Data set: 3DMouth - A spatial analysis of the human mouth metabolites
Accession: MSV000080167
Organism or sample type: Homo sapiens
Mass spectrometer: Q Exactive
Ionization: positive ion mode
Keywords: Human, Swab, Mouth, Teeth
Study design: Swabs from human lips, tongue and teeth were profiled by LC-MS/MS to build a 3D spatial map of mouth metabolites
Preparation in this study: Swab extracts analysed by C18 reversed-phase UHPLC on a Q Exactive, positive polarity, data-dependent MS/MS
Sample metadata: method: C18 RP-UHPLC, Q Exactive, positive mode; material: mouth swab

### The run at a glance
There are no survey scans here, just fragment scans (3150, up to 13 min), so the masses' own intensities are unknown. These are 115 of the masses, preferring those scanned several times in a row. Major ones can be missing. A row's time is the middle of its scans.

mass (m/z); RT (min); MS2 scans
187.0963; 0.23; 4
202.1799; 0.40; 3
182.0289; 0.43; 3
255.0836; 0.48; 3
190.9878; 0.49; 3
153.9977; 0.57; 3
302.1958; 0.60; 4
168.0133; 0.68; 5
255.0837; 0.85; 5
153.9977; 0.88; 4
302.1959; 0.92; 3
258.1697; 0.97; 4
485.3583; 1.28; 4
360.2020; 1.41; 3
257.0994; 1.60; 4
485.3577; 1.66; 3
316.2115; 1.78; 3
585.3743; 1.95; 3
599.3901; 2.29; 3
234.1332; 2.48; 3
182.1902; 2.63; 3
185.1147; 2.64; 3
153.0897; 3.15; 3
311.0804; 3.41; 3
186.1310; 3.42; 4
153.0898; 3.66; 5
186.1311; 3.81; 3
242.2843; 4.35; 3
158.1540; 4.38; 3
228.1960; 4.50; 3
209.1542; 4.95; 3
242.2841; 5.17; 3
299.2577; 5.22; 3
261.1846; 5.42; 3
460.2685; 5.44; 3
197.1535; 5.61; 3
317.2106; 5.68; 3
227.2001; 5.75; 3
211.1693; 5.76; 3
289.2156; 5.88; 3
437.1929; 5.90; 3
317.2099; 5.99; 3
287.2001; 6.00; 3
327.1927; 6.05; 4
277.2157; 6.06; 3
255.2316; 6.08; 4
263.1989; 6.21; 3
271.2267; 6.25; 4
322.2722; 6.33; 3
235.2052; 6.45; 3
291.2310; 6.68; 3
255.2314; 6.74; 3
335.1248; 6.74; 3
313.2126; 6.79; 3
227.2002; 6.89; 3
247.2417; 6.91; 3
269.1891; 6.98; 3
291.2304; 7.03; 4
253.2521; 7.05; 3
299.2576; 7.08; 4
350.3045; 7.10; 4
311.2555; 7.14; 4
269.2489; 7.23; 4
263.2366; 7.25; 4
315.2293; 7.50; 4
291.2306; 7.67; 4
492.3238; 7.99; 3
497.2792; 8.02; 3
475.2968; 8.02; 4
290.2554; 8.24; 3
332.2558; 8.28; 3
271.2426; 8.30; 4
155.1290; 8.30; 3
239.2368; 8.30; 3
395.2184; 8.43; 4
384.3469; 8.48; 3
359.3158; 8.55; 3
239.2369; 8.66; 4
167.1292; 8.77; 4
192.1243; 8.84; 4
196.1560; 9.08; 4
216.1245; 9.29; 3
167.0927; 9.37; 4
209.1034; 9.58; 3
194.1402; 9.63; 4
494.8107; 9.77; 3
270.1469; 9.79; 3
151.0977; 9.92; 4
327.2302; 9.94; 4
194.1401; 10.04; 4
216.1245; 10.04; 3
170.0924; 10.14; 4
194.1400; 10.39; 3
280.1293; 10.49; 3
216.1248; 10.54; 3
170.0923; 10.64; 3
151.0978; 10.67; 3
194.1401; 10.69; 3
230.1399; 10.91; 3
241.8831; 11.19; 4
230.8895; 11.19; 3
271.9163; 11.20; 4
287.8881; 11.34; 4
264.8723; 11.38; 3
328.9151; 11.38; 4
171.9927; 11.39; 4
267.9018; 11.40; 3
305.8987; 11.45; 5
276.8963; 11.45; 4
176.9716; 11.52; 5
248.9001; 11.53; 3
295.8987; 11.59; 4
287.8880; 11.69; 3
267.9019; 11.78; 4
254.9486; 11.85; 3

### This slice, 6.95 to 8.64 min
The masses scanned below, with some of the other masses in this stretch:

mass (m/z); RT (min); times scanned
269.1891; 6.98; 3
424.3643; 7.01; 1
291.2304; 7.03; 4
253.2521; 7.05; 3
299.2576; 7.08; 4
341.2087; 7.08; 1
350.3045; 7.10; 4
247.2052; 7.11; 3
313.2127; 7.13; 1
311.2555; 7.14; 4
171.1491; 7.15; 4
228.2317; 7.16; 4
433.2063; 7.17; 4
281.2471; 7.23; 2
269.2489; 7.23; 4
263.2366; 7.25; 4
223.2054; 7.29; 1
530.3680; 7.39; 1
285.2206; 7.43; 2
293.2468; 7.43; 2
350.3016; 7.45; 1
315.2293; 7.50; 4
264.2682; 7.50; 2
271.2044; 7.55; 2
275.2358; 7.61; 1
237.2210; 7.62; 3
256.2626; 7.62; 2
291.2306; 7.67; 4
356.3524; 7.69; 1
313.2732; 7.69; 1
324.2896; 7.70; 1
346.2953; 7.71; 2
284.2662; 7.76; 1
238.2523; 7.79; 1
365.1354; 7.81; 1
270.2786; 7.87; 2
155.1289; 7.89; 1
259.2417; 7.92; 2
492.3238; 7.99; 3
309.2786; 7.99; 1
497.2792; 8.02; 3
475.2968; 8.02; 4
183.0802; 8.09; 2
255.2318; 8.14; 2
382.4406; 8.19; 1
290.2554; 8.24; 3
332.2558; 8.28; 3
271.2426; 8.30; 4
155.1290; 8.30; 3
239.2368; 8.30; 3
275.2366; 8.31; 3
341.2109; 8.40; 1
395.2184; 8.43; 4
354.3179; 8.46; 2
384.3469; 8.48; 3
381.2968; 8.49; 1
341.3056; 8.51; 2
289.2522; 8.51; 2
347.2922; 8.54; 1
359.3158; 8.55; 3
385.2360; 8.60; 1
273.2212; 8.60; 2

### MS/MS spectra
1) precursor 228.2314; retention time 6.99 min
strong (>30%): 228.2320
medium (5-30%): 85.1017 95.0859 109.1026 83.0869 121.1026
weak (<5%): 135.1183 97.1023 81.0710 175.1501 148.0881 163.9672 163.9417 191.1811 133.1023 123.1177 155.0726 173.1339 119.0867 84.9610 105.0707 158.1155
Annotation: Tentative composition C14H30NO+.

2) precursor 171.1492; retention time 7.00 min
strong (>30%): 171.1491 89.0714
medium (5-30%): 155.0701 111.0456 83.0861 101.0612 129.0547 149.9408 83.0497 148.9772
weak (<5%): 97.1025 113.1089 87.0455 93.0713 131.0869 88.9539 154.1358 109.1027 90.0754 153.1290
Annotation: Likely formula C9H18N2O ([M+H]+, ion C9H19N2O+). Estimated probability 0.74.
Peaks:
83.0497 = C5H7O+ loss of C4H12N2
83.0861 = C6H11+ loss of C3H8N2O
89.0714 = C3H9N2O+ loss of C6H10
171.1491 = C9H19N2O+ (precursor)

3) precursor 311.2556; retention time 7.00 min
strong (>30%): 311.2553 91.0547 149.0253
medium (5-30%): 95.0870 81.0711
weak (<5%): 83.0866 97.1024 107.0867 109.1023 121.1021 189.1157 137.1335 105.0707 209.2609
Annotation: Tentative composition C17H36NaO3+.

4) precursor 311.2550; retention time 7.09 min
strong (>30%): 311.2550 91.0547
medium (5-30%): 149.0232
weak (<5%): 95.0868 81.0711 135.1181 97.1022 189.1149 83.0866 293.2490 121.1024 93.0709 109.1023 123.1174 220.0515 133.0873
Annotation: Tentative composition C17H36NaO3+.

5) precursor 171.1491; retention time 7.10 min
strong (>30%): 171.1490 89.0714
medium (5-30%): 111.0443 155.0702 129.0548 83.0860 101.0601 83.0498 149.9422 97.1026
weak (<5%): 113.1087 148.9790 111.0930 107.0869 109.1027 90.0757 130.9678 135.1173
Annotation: Likely formula C9H18N2O ([M+H]+, ion C9H19N2O+). Estimated probability 0.74.
Peaks:
83.0498 = C5H7O+ loss of C4H12N2
83.0860 = C6H11+ loss of C3H8N2O
89.0714 = C3H9N2O+ loss of C6H10
111.0930 = C6H11N2+ loss of C3H8O
171.1490 = C9H19N2O+ (precursor)

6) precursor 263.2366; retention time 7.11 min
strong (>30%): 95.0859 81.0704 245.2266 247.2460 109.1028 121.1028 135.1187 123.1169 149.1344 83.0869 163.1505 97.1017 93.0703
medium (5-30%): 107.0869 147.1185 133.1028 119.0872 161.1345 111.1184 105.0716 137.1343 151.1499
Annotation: Losses from the precursor: H2O to 245.2266. Candidate ion formulas, none certain: C18H31O+, score 0.73. Under C18H31O+: assigned ions: 245.2266 C18H29+, 123.1169 C9H15+, 107.0869 C8H11+, 97.1017 C7H13+, 95.0859 C7H11+, 93.0703 C7H9+, 81.0704 C6H9+. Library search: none.

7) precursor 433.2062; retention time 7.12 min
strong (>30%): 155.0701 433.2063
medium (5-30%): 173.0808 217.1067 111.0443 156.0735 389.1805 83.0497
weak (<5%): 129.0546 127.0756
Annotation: [M+H]+ of C20H32O10; best candidate, uncertain: 1,4,7,14,17,20-hexaoxacyclohexacosane-8,13,21,26-tetrone, O=C1CCCCC(=O)OCCOCCOC(=O)CCCCC(=O)OCCOCCO1. Estimated probability 0.67. Likely class: Carboxylic acids and derivatives.
Peaks:
83.0497 = C5H7O+
111.0443 = C6H7O2+
127.0756 = C7H11O2+
129.0546 = C6H9O3+
155.0701 = C8H11O3+
173.0808 = C8H13O4+
217.1067 = C10H17O5+
389.1805 = C18H29O9+ loss of C2H4O
433.2063 = C20H33O10+ (precursor)
Structure candidates for C20H32O10 [M+H]+, most likely first:
1,4,7,14,17,20-hexaoxacyclohexacosane-8,13,21,26-tetrone, O=C1CCCCC(=O)OCCOCCOC(=O)CCCCC(=O)OCCOCCO1: 0.67
other: 0.33

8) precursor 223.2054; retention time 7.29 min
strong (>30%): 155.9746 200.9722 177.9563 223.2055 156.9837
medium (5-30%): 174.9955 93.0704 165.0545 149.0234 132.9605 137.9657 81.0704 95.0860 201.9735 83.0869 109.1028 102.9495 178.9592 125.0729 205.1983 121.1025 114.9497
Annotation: Likely formula C15H26O ([M+H]+, ion C15H27O+). Some main peaks are unassigned, so the spectrum may be mixed.

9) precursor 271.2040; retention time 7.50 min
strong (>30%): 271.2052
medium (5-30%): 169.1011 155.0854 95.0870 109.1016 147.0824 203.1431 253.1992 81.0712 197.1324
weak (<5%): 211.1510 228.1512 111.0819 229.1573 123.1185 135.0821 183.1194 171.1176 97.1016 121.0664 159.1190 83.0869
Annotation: Losses from the precursor: C3H6 to 229.1573, C5H8 to 203.1431. Small ions: 169.1011 C13H13+, 155.0854 C12H11+, 109.1016 C8H13+, 97.1016 C7H13+. Formula: undetermined. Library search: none.

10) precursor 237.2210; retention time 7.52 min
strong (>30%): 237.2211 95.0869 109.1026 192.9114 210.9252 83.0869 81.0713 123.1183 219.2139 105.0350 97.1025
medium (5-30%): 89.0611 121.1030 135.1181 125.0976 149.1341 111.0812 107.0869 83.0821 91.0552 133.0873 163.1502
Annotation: Ion formula C16H29O+; adduct and structure open.

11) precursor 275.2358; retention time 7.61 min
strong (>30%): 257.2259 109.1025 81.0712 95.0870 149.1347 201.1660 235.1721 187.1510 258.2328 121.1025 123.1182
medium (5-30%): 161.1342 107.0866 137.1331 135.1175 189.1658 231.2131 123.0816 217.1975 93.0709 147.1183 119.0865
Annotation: Losses from the precursor: H2O to 257.2259. Small ions: 137.1331 C10H17+, 135.1175 C10H15+, 109.1025 C8H13+. Formula: undetermined. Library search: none.

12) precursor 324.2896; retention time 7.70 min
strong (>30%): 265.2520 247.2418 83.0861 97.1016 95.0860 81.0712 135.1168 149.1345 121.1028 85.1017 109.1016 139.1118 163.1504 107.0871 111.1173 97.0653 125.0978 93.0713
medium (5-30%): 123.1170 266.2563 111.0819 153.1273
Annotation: Tentative composition C20H38NO2+. Estimated probability 0.89.
Peaks:
83.0861 = C6H11+
85.1017 = C6H13+
95.0860 = C7H11+
97.0653 = C6H9O+
97.1016 = C7H13+
109.1016 = C8H13+
111.1173 = C8H15+
123.1170 = C9H15+
135.1168 = C10H15+
139.1118 = C9H15O+
153.1273 = C10H17O+
247.2418 = C18H31+ loss of C2H7NO2

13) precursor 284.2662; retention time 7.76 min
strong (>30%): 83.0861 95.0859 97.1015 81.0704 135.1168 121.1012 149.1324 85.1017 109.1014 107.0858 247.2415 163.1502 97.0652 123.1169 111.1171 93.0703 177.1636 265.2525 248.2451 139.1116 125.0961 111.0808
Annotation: Ion formula C18H35O2+; adduct and structure open. What was isolated is the M+1 isotope of that ion. Estimated probability 0.97.

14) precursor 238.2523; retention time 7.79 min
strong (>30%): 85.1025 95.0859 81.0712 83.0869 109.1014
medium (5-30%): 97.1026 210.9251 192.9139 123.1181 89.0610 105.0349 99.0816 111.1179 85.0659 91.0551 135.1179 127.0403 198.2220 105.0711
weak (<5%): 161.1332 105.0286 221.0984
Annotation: Tentative composition C16H32N+. May be an in-source fragment.

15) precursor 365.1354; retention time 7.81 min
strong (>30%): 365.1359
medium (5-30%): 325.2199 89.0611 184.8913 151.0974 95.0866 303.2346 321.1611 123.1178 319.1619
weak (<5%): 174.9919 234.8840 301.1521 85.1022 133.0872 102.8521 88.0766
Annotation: Small ions: 133.0872 C6H13O3+, 123.1178 C9H15+, 95.0866 C7H11+, 88.0766 C4H10NO+, 85.1022 C6H13+. Formula: undetermined. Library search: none.

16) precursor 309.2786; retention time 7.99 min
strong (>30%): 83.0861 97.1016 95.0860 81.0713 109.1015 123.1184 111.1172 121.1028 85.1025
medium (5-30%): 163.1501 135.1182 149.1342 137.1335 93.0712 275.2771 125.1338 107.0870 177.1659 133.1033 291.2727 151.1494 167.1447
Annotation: Ion formula C20H37O2+; adduct and structure open. A better scan would help confirm this. Estimated probability 0.97.
Peaks:
83.0861 = C6H11+
93.0712 = C7H9+
95.0860 = C7H11+
97.1016 = C7H13+
109.1015 = C8H13+
111.1172 = C8H15+
125.1338 = C9H17+
135.1182 = C10H15+
137.1335 = C10H17+
151.1494 = C11H19+

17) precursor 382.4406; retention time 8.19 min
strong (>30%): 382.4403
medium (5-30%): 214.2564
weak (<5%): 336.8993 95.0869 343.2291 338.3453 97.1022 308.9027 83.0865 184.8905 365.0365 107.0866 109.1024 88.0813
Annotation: Small ions: 109.1024 C8H13+, 107.0866 C8H11+, 97.1022 C7H13+, 83.0865 C6H11+. Formula: undetermined. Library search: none.

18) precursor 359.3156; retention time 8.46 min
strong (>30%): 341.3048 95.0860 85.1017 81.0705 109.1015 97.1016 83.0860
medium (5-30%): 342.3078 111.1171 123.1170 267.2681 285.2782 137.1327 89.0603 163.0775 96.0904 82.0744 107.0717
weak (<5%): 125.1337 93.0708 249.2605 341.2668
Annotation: C21H42O4, [M+H]+: MG 18:0 or an isomer (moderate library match). Branching and the place of the chain on the backbone are not determined. Belongs to monoacylglycerol.
Peaks:
81.0705 = C6H9+
83.0860 = C6H11+
85.1017 = C6H13+
95.0860 = C7H11+
97.1016 = C7H13+
109.1015 = C8H13+
111.1171 = C8H15+
123.1170 = C9H15+
125.1337 = C9H17+
137.1327 = C10H17+
267.2681 = C18H35O+ loss of C3H8O3
285.2782 = C18H37O2+ loss of C3H6O2
341.3048 = C21H41O3+ loss of H2O

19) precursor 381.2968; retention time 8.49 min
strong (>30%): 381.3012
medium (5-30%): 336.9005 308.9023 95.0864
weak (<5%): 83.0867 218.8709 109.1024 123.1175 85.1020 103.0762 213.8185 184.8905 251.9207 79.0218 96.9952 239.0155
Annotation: Elutes with scan 18, and together they fit one molecule, C21H42O4, as [M+H]+ there and [M+Na]+ here. That would make the ion C21H42NaO4+.

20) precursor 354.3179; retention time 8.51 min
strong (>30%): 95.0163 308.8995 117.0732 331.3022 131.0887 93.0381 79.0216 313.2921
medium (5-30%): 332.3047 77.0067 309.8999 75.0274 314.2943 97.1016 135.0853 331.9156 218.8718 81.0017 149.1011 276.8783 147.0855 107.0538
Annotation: Small ions: 97.1016 C7H13+. Formula: undetermined. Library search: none.

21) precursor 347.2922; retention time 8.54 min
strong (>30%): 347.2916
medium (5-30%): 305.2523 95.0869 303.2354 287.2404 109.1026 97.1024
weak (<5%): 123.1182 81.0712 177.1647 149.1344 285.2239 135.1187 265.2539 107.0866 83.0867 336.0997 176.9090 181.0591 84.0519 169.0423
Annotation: Tentative composition C21H40NaO2+. This ion alone may not settle the call.

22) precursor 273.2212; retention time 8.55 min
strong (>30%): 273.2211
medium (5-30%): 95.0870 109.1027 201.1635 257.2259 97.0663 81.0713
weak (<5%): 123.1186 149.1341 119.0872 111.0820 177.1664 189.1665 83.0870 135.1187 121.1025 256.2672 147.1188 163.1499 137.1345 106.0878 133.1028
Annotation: Ion formula C19H29O+; adduct and structure open.

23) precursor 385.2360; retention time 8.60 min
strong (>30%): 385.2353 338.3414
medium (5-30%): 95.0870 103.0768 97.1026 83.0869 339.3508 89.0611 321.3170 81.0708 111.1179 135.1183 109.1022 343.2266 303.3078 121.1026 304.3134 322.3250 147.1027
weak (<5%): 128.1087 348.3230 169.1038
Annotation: Tentative composition C22H34NaO4+. A better scan would help confirm this.

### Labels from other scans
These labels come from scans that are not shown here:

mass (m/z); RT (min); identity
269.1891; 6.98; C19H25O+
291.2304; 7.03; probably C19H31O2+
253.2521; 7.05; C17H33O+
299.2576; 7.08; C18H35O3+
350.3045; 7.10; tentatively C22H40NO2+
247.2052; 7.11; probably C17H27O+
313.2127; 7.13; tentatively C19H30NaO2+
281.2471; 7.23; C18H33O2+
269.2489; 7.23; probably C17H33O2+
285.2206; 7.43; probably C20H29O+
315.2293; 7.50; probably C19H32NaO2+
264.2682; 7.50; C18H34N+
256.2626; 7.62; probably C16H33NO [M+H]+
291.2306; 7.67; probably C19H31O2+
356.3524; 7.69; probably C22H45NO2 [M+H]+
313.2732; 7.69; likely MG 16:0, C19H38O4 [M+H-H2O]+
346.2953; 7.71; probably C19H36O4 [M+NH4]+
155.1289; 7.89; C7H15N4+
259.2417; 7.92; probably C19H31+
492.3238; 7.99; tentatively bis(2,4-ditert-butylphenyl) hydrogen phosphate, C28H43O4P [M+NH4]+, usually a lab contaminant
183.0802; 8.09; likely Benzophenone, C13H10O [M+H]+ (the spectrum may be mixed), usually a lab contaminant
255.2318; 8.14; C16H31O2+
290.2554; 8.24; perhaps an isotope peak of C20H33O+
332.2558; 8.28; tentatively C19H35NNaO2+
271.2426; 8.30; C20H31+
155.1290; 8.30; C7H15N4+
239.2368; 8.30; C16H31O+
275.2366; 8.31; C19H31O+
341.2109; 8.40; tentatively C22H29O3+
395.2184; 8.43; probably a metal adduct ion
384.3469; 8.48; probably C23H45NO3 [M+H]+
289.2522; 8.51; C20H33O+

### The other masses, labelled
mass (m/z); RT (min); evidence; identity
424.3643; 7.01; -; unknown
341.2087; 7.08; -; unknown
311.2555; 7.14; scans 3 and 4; tentatively C17H36NaO3+
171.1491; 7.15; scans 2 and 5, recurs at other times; probably C9H18N2O [M+H]+ (perhaps background, or a peak's tail)
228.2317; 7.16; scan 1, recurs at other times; tentatively C14H30NO+ (perhaps background, or a peak's tail)
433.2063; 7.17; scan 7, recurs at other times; tentatively 1,4,7,14,17,20-hexaoxacyclohexacosane-8,13,21,26-tetrone, C20H32O10 [M+H]+, usually a lab contaminant (perhaps background, or a peak's tail)
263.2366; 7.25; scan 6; unknown
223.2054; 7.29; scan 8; probably C15H26O [M+H]+ (the spectrum may be mixed)
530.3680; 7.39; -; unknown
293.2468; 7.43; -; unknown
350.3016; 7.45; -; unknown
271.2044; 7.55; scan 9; unknown
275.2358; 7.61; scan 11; unknown
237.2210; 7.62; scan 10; probably C16H29O+
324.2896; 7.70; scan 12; tentatively C20H38NO2+
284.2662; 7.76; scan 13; perhaps an isotope peak of C18H35O2+
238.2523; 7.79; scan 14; tentatively C16H32N+
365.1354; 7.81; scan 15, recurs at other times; unknown (perhaps background, or a peak's tail)
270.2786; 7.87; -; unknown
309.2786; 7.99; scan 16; probably C20H37O2+
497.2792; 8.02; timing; probably [M+Na]+ of the molecule that gives 492.3238 (C28H43O4P), usually a lab contaminant
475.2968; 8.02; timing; probably [M+H]+ of the molecule that gives 492.3238 (C28H43O4P), usually a lab contaminant
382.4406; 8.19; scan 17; unknown
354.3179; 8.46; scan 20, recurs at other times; unknown (perhaps background, or a peak's tail)
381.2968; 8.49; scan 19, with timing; probably [M+Na]+ of the molecule that gives 359.3158 (tentatively MG 18:0 or an isomer)
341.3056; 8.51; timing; probably [M+H-H2O]+ of the molecule that gives 359.3158 (tentatively MG 18:0 or an isomer)
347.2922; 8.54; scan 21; tentatively C21H40NaO2+
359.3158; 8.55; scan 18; tentatively MG 18:0 or an isomer, C21H42O4 [M+H]+
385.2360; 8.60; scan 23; tentatively C22H34NaO4+
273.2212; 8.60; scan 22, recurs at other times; probably C19H29O+ (perhaps background, or a peak's tail)

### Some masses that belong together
- At 7.99 min, 3 masses probably come from one molecule, tentatively bis(2,4-ditert-butylphenyl) hydrogen phosphate (C28H43O4P), usually a lab contaminant: 492.3238 [M+NH4]+, 475.2968 [M+H]+ and 497.2792 [M+Na]+.
- At 8.55 min, 3 masses probably come from one molecule, tentatively MG 18:0 or an isomer (C21H42O4): 359.3158 [M+H]+, 381.2968 [M+Na]+ and 341.3056 [M+H-H2O]+.